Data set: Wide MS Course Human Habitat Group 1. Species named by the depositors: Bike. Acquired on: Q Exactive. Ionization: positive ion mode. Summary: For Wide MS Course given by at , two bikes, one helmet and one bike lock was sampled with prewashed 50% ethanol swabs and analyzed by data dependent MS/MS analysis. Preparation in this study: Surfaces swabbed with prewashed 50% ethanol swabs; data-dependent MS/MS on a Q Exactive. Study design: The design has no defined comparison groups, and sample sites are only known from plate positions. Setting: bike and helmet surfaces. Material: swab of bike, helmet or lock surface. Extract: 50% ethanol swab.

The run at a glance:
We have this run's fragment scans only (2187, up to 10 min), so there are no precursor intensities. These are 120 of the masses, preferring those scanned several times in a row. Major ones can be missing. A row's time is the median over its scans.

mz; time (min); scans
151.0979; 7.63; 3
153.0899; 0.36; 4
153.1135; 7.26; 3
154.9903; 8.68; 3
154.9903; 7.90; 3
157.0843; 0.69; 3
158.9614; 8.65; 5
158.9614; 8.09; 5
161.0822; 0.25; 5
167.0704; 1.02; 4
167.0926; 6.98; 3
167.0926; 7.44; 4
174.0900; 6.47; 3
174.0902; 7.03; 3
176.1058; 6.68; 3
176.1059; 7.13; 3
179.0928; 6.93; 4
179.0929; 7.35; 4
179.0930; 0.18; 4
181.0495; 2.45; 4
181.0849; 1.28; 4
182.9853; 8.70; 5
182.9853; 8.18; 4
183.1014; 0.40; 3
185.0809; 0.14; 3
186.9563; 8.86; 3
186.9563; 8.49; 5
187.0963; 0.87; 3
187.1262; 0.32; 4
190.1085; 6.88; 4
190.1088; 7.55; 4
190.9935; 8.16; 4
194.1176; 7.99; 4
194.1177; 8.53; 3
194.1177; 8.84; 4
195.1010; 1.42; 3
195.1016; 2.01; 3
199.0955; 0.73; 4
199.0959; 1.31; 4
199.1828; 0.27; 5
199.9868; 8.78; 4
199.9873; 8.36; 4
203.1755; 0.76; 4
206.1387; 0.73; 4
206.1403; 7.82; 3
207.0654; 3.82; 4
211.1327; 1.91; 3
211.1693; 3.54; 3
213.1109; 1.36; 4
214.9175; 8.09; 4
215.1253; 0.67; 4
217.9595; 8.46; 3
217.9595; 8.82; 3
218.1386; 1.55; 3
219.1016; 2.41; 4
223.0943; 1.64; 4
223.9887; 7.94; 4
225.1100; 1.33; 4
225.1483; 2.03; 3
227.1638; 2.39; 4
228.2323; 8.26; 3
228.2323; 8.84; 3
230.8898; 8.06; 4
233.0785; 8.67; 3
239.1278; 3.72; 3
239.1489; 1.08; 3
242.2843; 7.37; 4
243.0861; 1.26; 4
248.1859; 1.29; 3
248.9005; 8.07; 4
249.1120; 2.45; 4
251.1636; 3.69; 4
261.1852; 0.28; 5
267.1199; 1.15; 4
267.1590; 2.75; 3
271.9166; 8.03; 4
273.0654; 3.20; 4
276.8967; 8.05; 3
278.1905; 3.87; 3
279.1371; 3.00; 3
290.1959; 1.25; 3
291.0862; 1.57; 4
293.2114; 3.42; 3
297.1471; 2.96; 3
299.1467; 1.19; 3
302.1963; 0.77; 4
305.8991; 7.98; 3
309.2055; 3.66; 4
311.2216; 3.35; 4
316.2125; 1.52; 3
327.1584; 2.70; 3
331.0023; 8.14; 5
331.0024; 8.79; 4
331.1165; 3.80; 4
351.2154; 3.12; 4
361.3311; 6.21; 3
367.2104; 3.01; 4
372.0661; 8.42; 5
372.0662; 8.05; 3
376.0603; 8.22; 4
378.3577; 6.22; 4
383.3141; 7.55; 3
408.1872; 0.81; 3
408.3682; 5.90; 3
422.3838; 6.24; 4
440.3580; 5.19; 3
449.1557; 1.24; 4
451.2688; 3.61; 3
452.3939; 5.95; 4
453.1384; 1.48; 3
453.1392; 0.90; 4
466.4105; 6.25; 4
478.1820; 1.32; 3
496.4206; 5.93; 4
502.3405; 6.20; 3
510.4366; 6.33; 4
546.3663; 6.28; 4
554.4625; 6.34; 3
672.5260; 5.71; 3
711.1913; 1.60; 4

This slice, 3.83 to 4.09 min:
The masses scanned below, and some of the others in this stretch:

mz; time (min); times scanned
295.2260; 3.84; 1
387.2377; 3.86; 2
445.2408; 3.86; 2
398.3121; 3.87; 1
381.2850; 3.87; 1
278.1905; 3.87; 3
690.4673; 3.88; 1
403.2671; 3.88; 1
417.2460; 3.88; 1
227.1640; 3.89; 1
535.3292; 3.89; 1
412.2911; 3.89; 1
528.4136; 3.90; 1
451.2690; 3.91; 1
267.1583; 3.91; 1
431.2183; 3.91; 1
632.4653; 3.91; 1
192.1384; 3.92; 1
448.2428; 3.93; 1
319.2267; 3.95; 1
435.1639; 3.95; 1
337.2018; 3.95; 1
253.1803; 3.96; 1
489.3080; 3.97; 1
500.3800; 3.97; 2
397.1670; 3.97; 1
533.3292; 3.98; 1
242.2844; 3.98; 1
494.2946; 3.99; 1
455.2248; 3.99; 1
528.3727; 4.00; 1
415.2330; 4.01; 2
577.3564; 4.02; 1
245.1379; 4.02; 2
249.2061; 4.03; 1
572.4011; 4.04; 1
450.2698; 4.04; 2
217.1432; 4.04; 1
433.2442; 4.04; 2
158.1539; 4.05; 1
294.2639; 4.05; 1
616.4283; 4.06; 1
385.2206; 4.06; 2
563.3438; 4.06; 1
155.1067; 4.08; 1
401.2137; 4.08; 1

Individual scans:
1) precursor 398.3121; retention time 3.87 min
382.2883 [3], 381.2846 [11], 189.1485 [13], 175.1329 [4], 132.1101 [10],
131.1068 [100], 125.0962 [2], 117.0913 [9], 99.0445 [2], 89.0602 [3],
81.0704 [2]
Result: By mass alone: 131.1068 C7H15O2+, 117.0913 C6H13O2+.

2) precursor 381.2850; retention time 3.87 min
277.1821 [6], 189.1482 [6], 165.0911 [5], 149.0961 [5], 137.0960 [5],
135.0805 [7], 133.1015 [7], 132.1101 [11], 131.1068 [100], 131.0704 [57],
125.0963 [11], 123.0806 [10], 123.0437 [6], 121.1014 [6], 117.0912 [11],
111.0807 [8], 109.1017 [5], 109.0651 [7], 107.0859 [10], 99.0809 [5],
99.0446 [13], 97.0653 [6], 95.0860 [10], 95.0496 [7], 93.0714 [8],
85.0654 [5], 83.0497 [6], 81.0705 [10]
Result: Tentative formulas, best first: C19H41O7+ 0.61. The first would be C19H40O7 as [M+H]+. Assuming C19H41O7+: fragments: 189.1482 C10H21O3+, 165.0911 C10H13O2+, 149.0961 C10H13O+, 137.0960 C9H13O+, 135.0805 C9H11O+, 133.1015 C10H13+, 131.1068 C7H15O2+, 131.0704 C6H11O3+, 125.0963 C8H13O+, 123.0806 C8H11O+, 123.0437 C7H7O2+, 121.1014 C9H13+, 117.0912 C6H13O2+, 111.0807 C7H11O+, 109.1017 C8H13+, 109.0651 C7H9O+, 107.0859 C8H11+, 99.0809 C6H11O+, 99.0446 C5H7O2+, 97.0653 C6H9O+, 95.0860 C7H11+, 95.0496 C6H7O+, 85.0654 C5H9O+, 83.0497 C5H7O+, 81.0705 C6H9+.

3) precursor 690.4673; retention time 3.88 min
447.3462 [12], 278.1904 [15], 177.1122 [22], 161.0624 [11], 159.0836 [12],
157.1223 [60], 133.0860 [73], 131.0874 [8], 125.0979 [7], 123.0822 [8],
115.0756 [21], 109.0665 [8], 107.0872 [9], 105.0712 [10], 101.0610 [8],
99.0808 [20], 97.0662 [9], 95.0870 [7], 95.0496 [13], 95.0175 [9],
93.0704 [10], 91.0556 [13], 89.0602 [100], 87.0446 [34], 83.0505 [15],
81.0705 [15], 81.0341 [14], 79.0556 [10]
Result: By mass alone: 157.1223 C9H17O2+, 133.0860 C6H13O3+, 115.0756 C6H11O2+, 99.0808 C6H11O+, 95.0496 C6H7O+, 93.0704 C7H9+, 89.0602 C4H9O2+, 87.0446 C4H7O2+, 81.0705 C6H9+, 81.0341 C5H5O+. Commonly read as 133.0860 (polyethylene glycol unit), 89.0602 (polyethylene glycol unit), though other structures fit.

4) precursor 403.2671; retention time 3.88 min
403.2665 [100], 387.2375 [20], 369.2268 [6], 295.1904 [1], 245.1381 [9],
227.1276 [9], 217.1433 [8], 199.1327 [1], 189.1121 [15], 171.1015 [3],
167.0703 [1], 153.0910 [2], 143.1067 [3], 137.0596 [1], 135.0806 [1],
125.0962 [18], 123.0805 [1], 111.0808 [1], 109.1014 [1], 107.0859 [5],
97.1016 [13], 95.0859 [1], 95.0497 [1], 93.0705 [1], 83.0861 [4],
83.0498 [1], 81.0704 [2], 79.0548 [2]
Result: By mass alone: 171.1015 C9H15O3+, 143.1067 C8H15O2+, 135.0806 C9H11O+, 125.0962 C8H13O+, 107.0859 C8H11+, 97.1016 C7H13+, 83.0861 C6H11+, 81.0704 C6H9+, 79.0548 C6H7+.

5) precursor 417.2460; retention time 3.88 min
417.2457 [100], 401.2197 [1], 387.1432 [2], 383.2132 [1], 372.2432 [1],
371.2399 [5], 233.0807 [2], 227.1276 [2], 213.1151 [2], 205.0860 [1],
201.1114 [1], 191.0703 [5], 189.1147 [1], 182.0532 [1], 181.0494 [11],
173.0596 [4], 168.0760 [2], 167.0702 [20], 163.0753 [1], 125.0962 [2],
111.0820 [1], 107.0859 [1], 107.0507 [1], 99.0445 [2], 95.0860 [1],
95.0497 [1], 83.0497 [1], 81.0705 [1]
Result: Ion C19H38NaO8+, likely [M+Na]+ of C19H38O8; structure open. This ion alone may not settle the call. Estimated probability 0.90.
Assigned peaks: 81.0705 = C6H9+; 83.0497 = C5H7O+; 95.0497 = C6H7O+; 95.0860 = C7H11+; 99.0445 = C5H7O2+; 107.0859 = C8H11+; 125.0962 = C8H13O+; 163.0753 = C10H11O2+; 167.0702 = C9H11O3+; 173.0596 = C11H9O2+; 181.0494 = C9H9O4+; 191.0703 = C11H11O3+; 201.1114 = C10H17O4+; 205.0860 = C12H13O3+; 227.1276 = C12H19O4+; 371.2399 = C18H36NaO6+ (loss of CH2O2); 417.2457 = precursor

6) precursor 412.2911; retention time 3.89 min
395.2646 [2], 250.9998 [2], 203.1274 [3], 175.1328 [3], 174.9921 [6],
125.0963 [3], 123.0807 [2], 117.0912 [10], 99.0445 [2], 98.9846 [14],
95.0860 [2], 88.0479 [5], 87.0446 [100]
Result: Elutes with scan 5, and together they fit one molecule, C19H38O8, as [M+Na]+ there and [M+NH4]+ here. So this ion is probably C19H42NO8+.
Assigned peaks: 87.0446 = C4H7O2+; 117.0912 = C6H13O2+
Candidates for C19H38O8 [M+NH4]+, with the chance of each: CC(O)COC(C)COC(C)COC(C)COC(C)COC(C)COC=O (in silico): 0.14; CC(COC(C)COC(C)COC(C)COC(C)COC(C)CO)OC=O (in silico): 0.06; not listed: 0.80

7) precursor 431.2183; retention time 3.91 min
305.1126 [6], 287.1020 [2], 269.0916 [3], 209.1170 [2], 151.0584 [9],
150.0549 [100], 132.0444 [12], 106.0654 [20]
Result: Ion C23H31N2O6+, likely [M+H]+ of C23H30N2O6; structure open. Estimated probability 0.91. Likely class: Benzene and substituted derivatives.
Assigned peaks: 106.0654 = C7H8N+; 132.0444 = C8H6NO+; 150.0549 = C8H8NO2+; 305.1126 = C15H17N2O5+ (loss of C8H14O)
Candidates for C23H30N2O6 [M+H]+, with the chance of each: O=C(Nc1ccc(Cc2ccc(NC(=O)OCCCCO)cc2)cc1)OCCCCO: 0.11; CC(C)(CO)OC(=O)Nc1ccc(Cc2ccc(NC(=O)OC(C)(C)CO)cc2)cc1 (in silico): 0.03; not listed: 0.86

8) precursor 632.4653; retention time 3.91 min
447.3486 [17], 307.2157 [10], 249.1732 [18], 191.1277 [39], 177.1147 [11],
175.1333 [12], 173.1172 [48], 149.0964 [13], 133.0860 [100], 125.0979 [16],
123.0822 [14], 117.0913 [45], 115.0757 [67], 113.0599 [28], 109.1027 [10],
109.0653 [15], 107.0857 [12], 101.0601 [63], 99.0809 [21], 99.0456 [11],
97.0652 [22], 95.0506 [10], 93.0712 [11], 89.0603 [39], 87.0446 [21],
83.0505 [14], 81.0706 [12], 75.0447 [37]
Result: Tentative formulas, best first: C34H67NO7P+ 0.61. The first would be C34H66NO7P as [M+H]+. Assuming C34H67NO7P+: fragment formulas: 191.1277 C9H19O4+, 175.1333 C9H19O3+, 173.1172 C9H17O3+, 149.0964 C10H13O+, 117.0913 C6H13O2+, 115.0757 C6H11O2+, 113.0599 C6H9O2+, 109.0653 C7H9O+, 107.0857 C8H11+, 101.0601 C5H9O2+, 99.0809 C6H11O+, 97.0652 C6H9O+, 87.0446 C4H7O2+, 81.0706 C6H9+, 75.0447 C3H7O2+.

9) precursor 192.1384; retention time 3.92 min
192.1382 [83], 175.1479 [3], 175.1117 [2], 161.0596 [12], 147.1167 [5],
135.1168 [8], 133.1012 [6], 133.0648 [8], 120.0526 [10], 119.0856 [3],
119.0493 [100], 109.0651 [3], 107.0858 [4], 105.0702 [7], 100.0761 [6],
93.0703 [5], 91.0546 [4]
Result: Ion formula C12H18NO+; adduct and structure open. Estimated probability 1.00.
Assigned peaks: 91.0546 = C7H7+ (loss of C5H11NO); 93.0703 = C7H9+ (loss of C5H9NO); 100.0761 = C5H10NO+ (loss of C7H8); 105.0702 = C8H9+ (loss of C4H9NO); 119.0493 = C8H7O+ (loss of C4H11N); 133.0648 = C9H9O+ (loss of C3H9N); 133.1012 = C10H13+ (loss of C2H5NO); 135.1168 = C10H15+ (loss of C2H3NO); 147.1167 = C11H15+ (loss of CH3NO); 192.1382 = precursor

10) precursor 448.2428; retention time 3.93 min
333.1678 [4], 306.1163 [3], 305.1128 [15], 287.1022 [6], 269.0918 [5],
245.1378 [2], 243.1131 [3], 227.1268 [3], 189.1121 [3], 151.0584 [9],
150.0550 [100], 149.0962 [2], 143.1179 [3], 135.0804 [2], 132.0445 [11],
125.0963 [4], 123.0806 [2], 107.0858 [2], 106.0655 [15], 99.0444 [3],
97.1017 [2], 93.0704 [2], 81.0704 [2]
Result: Best ion formula, uncertain: C23H34N3O6+. Estimated probability 0.62.
Assigned peaks: 106.0655 = C7H8N+; 125.0963 = C8H13O+; 132.0445 = C8H6NO+; 150.0550 = C8H8NO2+; 287.1022 = C15H15N2O4+ (loss of C8H19NO2); 305.1128 = C15H17N2O5+ (loss of C8H17NO)
Candidates for C23H30N2O6 [M+NH4]+, with the chance of each: O=C(Nc1ccc(Cc2ccc(NC(=O)OCCCCO)cc2)cc1)OCCCCO: 0.14; not listed: 0.86

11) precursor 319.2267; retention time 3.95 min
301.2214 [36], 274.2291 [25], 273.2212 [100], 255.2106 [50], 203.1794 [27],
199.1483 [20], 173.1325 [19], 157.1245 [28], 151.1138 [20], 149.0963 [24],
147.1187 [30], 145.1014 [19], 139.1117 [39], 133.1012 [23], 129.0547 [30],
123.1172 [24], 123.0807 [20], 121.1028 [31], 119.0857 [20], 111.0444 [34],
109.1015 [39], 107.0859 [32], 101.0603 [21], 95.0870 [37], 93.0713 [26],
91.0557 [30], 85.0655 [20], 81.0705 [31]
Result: Ion formula C20H31O3+; adduct and structure open. Estimated probability 1.00.
Assigned peaks: 81.0705 = C6H9+; 85.0655 = C5H9O+; 101.0603 = C5H9O2+; 107.0859 = C8H11+; 109.1015 = C8H13+; 111.0444 = C6H7O2+; 119.0857 = C9H11+; 123.0807 = C8H11O+ (loss of C12H20O2); 123.1172 = C9H15+ (loss of C11H16O3); 129.0547 = C6H9O3+ (loss of C14H22); 133.1012 = C10H13+ (loss of C10H18O3); 139.1117 = C9H15O+ (loss of C11H16O2); 145.1014 = C11H13+ (loss of C9H18O3); 149.0963 = C10H13O+ (loss of C10H18O2); 173.1325 = C13H17+ (loss of C7H14O3); 199.1483 = C15H19+ (loss of C5H12O3); 203.1794 = C15H23+ (loss of C5H8O3); 255.2106 = C19H27+ (loss of CH2O2 + H2O); 273.2212 = C19H29O+ (loss of CH2O2); 274.2291 = C19H30O+•

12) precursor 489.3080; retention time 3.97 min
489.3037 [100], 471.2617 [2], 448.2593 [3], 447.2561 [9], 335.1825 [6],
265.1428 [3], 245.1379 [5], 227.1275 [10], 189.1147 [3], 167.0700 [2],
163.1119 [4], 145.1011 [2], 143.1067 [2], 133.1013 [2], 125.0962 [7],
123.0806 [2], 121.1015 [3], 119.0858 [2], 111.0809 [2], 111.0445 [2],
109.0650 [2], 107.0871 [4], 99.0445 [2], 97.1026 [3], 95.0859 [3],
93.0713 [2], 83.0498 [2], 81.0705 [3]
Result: By mass alone: 163.1119 C11H15O+, 145.1011 C11H13+, 143.1067 C8H15O2+, 133.1013 C10H13+, 125.0962 C8H13O+, 123.0806 C8H11O+, 121.1015 C9H13+, 119.0858 C9H11+, 111.0809 C7H11O+, 111.0445 C6H7O2+, 109.0650 C7H9O+, 99.0445 C5H7O2+, 95.0859 C7H11+, 83.0498 C5H7O+, 81.0705 C6H9+.

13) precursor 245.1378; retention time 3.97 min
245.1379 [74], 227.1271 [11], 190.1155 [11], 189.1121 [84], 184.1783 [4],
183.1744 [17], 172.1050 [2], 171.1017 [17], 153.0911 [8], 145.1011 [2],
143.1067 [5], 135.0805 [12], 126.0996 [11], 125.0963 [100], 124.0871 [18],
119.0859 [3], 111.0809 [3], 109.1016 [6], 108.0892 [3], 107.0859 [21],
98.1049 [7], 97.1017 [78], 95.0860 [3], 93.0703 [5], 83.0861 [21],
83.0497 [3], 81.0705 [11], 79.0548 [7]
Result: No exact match. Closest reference: Diethyl 2-methyl-3-oxosuccinate, CCOC(=O)C(=O)C(C)C(=O)OCC ([M+H]+ 203.0914), shifted by +42.0470 (+C3H6). (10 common, 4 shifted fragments) Formula C12H20O5, [M+H]+. The formula is firmer than the structure.
Assigned peaks: 79.0548 = C6H7+ (loss of C6H14O5); 81.0705 = C6H9+ (loss of C6H12O5); 83.0861 = C6H11+ (loss of C6H10O5); 93.0703 = C7H9+ (loss of C5H12O5); 97.1017 = C7H13+ (loss of C5H8O5); 107.0859 = C8H11+ (loss of C4H10O5); 109.1016 = C8H13+ (loss of C4H8O5); 111.0809 = C7H11O+ (loss of C5H10O4); 125.0963 = C8H13O+ (loss of C4H8O4); 135.0805 = C9H11O+; 153.0911 = C9H13O2+ (loss of C3H8O3); 171.1017 = C9H15O3+ (loss of C3H6O2); 189.1121 = C9H17O4+ (loss of C3H4O); 245.1379 = precursor

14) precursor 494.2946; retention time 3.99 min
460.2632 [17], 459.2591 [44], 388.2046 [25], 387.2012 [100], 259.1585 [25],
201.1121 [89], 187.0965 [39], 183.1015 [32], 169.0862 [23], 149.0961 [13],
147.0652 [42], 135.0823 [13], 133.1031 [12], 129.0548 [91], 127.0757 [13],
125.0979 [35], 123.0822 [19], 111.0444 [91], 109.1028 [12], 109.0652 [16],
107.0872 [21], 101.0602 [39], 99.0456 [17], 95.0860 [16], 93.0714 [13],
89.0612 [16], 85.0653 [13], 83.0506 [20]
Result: Ion C23H44NO10+, likely [M+NH4]+ of C23H40O10; structure open. Estimated probability 0.94.
Assigned peaks: 85.0653 = C5H9O+; 95.0860 = C7H11+; 101.0602 = C5H9O2+; 109.0652 = C7H9O+; 111.0444 = C6H7O2+; 127.0757 = C7H11O2+; 129.0548 = C6H9O3+; 147.0652 = C6H11O4+; 149.0961 = C10H13O+; 169.0862 = C9H13O3+; 183.1015 = C10H15O3+; 187.0965 = C9H15O4+; 201.1121 = C10H17O4+; 459.2591 = C23H39O9+ (loss of H2O + NH3)

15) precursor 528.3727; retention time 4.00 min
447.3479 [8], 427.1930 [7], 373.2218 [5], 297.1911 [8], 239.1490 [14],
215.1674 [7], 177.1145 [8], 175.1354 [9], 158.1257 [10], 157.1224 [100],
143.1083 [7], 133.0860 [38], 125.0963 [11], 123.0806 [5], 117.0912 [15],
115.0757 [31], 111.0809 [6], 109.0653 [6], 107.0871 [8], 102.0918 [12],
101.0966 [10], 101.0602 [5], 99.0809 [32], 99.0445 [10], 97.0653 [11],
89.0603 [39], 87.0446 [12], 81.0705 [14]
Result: By mass alone: 157.1224 C9H17O2+, 133.0860 C6H13O3+, 125.0963 C8H13O+, 123.0806 C8H11O+, 117.0912 C6H13O2+, 115.0757 C6H11O2+, 111.0809 C7H11O+, 109.0653 C7H9O+, 102.0918 C5H12NO+, 101.0966 C6H13O+, 101.0602 C5H9O2+, 99.0809 C6H11O+, 99.0445 C5H7O2+, 97.0653 C6H9O+, 89.0603 C4H9O2+, 87.0446 C4H7O2+, 81.0705 C6H9+. Commonly read as 133.0860 (polyethylene glycol unit), 89.0603 (polyethylene glycol unit), though other structures fit. Tentative formulas, best first: C25H54NO10+ 0.15.

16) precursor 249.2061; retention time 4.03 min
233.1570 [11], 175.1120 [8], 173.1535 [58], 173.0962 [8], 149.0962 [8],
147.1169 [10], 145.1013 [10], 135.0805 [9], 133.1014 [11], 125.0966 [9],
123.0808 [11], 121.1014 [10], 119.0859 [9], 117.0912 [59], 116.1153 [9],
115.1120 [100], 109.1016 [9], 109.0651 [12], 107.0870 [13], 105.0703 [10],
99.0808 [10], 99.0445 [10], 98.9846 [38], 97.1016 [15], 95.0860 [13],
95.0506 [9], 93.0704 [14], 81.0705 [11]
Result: Ion C13H29O4+, likely [M+H]+ of C13H28O4; structure open. Estimated probability 0.93. Likely class: Organooxygen compounds.
Assigned peaks: 81.0705 = C6H9+; 93.0704 = C7H9+; 95.0860 = C7H11+; 97.1016 = C7H13+; 99.0445 = C5H7O2+; 99.0808 = C6H11O+; 105.0703 = C8H9+; 109.0651 = C7H9O+; 109.1016 = C8H13+; 115.1120 = C7H15O+ (loss of C6H14O3); 117.0912 = C6H13O2+ (loss of C7H16O2); 119.0859 = C9H11+; 121.1014 = C9H13+; 123.0808 = C8H11O+; 125.0966 = C8H13O+; 133.1014 = C10H13+; 147.1169 = C11H15+; 173.1535 = C10H21O2+ (loss of C3H8O2)

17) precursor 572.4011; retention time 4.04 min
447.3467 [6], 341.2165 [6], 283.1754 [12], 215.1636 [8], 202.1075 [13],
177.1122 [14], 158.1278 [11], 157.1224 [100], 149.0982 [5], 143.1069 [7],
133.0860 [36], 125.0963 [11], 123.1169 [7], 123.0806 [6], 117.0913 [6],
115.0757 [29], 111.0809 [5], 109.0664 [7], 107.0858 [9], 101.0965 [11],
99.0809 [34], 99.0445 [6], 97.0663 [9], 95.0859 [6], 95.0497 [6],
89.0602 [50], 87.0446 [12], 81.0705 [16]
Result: By mass alone: 157.1224 C9H17O2+, 143.1069 C8H15O2+, 133.0860 C6H13O3+, 125.0963 C8H13O+, 123.1169 C9H15+, 123.0806 C8H11O+, 117.0913 C6H13O2+, 115.0757 C6H11O2+, 111.0809 C7H11O+, 107.0858 C8H11+, 101.0965 C6H13O+, 99.0809 C6H11O+, 99.0445 C5H7O2+, 95.0859 C7H11+, 95.0497 C6H7O+, 89.0602 C4H9O2+, 87.0446 C4H7O2+, 81.0705 C6H9+. Commonly read as 133.0860 (polyethylene glycol unit), 89.0602 (polyethylene glycol unit), though other structures fit.

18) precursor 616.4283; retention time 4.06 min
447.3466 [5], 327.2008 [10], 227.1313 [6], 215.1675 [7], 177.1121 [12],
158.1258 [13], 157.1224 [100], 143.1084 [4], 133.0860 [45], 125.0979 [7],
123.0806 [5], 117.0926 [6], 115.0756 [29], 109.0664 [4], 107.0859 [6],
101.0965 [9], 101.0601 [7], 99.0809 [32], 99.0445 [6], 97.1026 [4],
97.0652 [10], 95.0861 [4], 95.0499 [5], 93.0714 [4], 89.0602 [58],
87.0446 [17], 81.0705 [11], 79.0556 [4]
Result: By mass alone: 157.1224 C9H17O2+, 133.0860 C6H13O3+, 123.0806 C8H11O+, 115.0756 C6H11O2+, 107.0859 C8H11+, 101.0965 C6H13O+, 101.0601 C5H9O2+, 99.0809 C6H11O+, 99.0445 C5H7O2+, 97.0652 C6H9O+, 89.0602 C4H9O2+, 87.0446 C4H7O2+, 81.0705 C6H9+. Commonly read as 133.0860 (polyethylene glycol unit), 89.0602 (polyethylene glycol unit), though other structures fit.

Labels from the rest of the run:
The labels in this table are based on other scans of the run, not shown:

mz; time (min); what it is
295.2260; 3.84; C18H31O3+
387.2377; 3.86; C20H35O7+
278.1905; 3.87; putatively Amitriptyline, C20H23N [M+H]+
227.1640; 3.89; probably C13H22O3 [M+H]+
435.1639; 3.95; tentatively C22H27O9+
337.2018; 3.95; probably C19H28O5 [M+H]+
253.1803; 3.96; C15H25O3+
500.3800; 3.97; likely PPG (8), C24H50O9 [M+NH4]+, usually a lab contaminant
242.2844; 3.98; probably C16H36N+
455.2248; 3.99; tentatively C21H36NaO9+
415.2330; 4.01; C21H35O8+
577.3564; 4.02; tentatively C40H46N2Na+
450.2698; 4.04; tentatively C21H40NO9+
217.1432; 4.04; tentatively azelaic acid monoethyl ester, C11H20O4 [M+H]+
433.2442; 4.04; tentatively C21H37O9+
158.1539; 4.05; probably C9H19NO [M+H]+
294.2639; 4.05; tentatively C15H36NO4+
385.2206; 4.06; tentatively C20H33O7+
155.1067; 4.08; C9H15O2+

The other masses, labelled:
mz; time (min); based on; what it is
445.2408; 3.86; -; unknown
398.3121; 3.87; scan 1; unknown
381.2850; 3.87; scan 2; unknown
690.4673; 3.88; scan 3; unknown
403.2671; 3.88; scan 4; unknown
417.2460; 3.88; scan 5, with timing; probably [M+Na]+ of the molecule that gives 412.2911 (C19H38O8)
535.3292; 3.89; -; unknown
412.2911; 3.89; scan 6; probably C19H38O8 [M+NH4]+
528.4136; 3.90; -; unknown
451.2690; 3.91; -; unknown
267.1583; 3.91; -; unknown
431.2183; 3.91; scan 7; probably C23H30N2O6 [M+H]+
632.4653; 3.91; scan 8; unknown
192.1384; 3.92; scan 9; C12H18NO+
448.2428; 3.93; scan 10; tentatively C23H34N3O6+
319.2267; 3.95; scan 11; C20H31O3+
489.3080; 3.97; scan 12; unknown
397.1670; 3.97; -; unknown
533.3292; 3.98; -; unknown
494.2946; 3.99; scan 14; probably C23H40O10 [M+NH4]+
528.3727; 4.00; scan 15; unknown
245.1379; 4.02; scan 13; probably C12H20O5 [M+H]+
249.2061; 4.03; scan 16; probably C13H28O4 [M+H]+
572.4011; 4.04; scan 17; unknown
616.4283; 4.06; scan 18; unknown
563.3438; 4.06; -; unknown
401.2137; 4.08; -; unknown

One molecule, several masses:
- At 3.89 min, 2 masses probably come from one molecule, C19H38O8: 412.2911 [M+NH4]+ and 417.2460 [M+Na]+.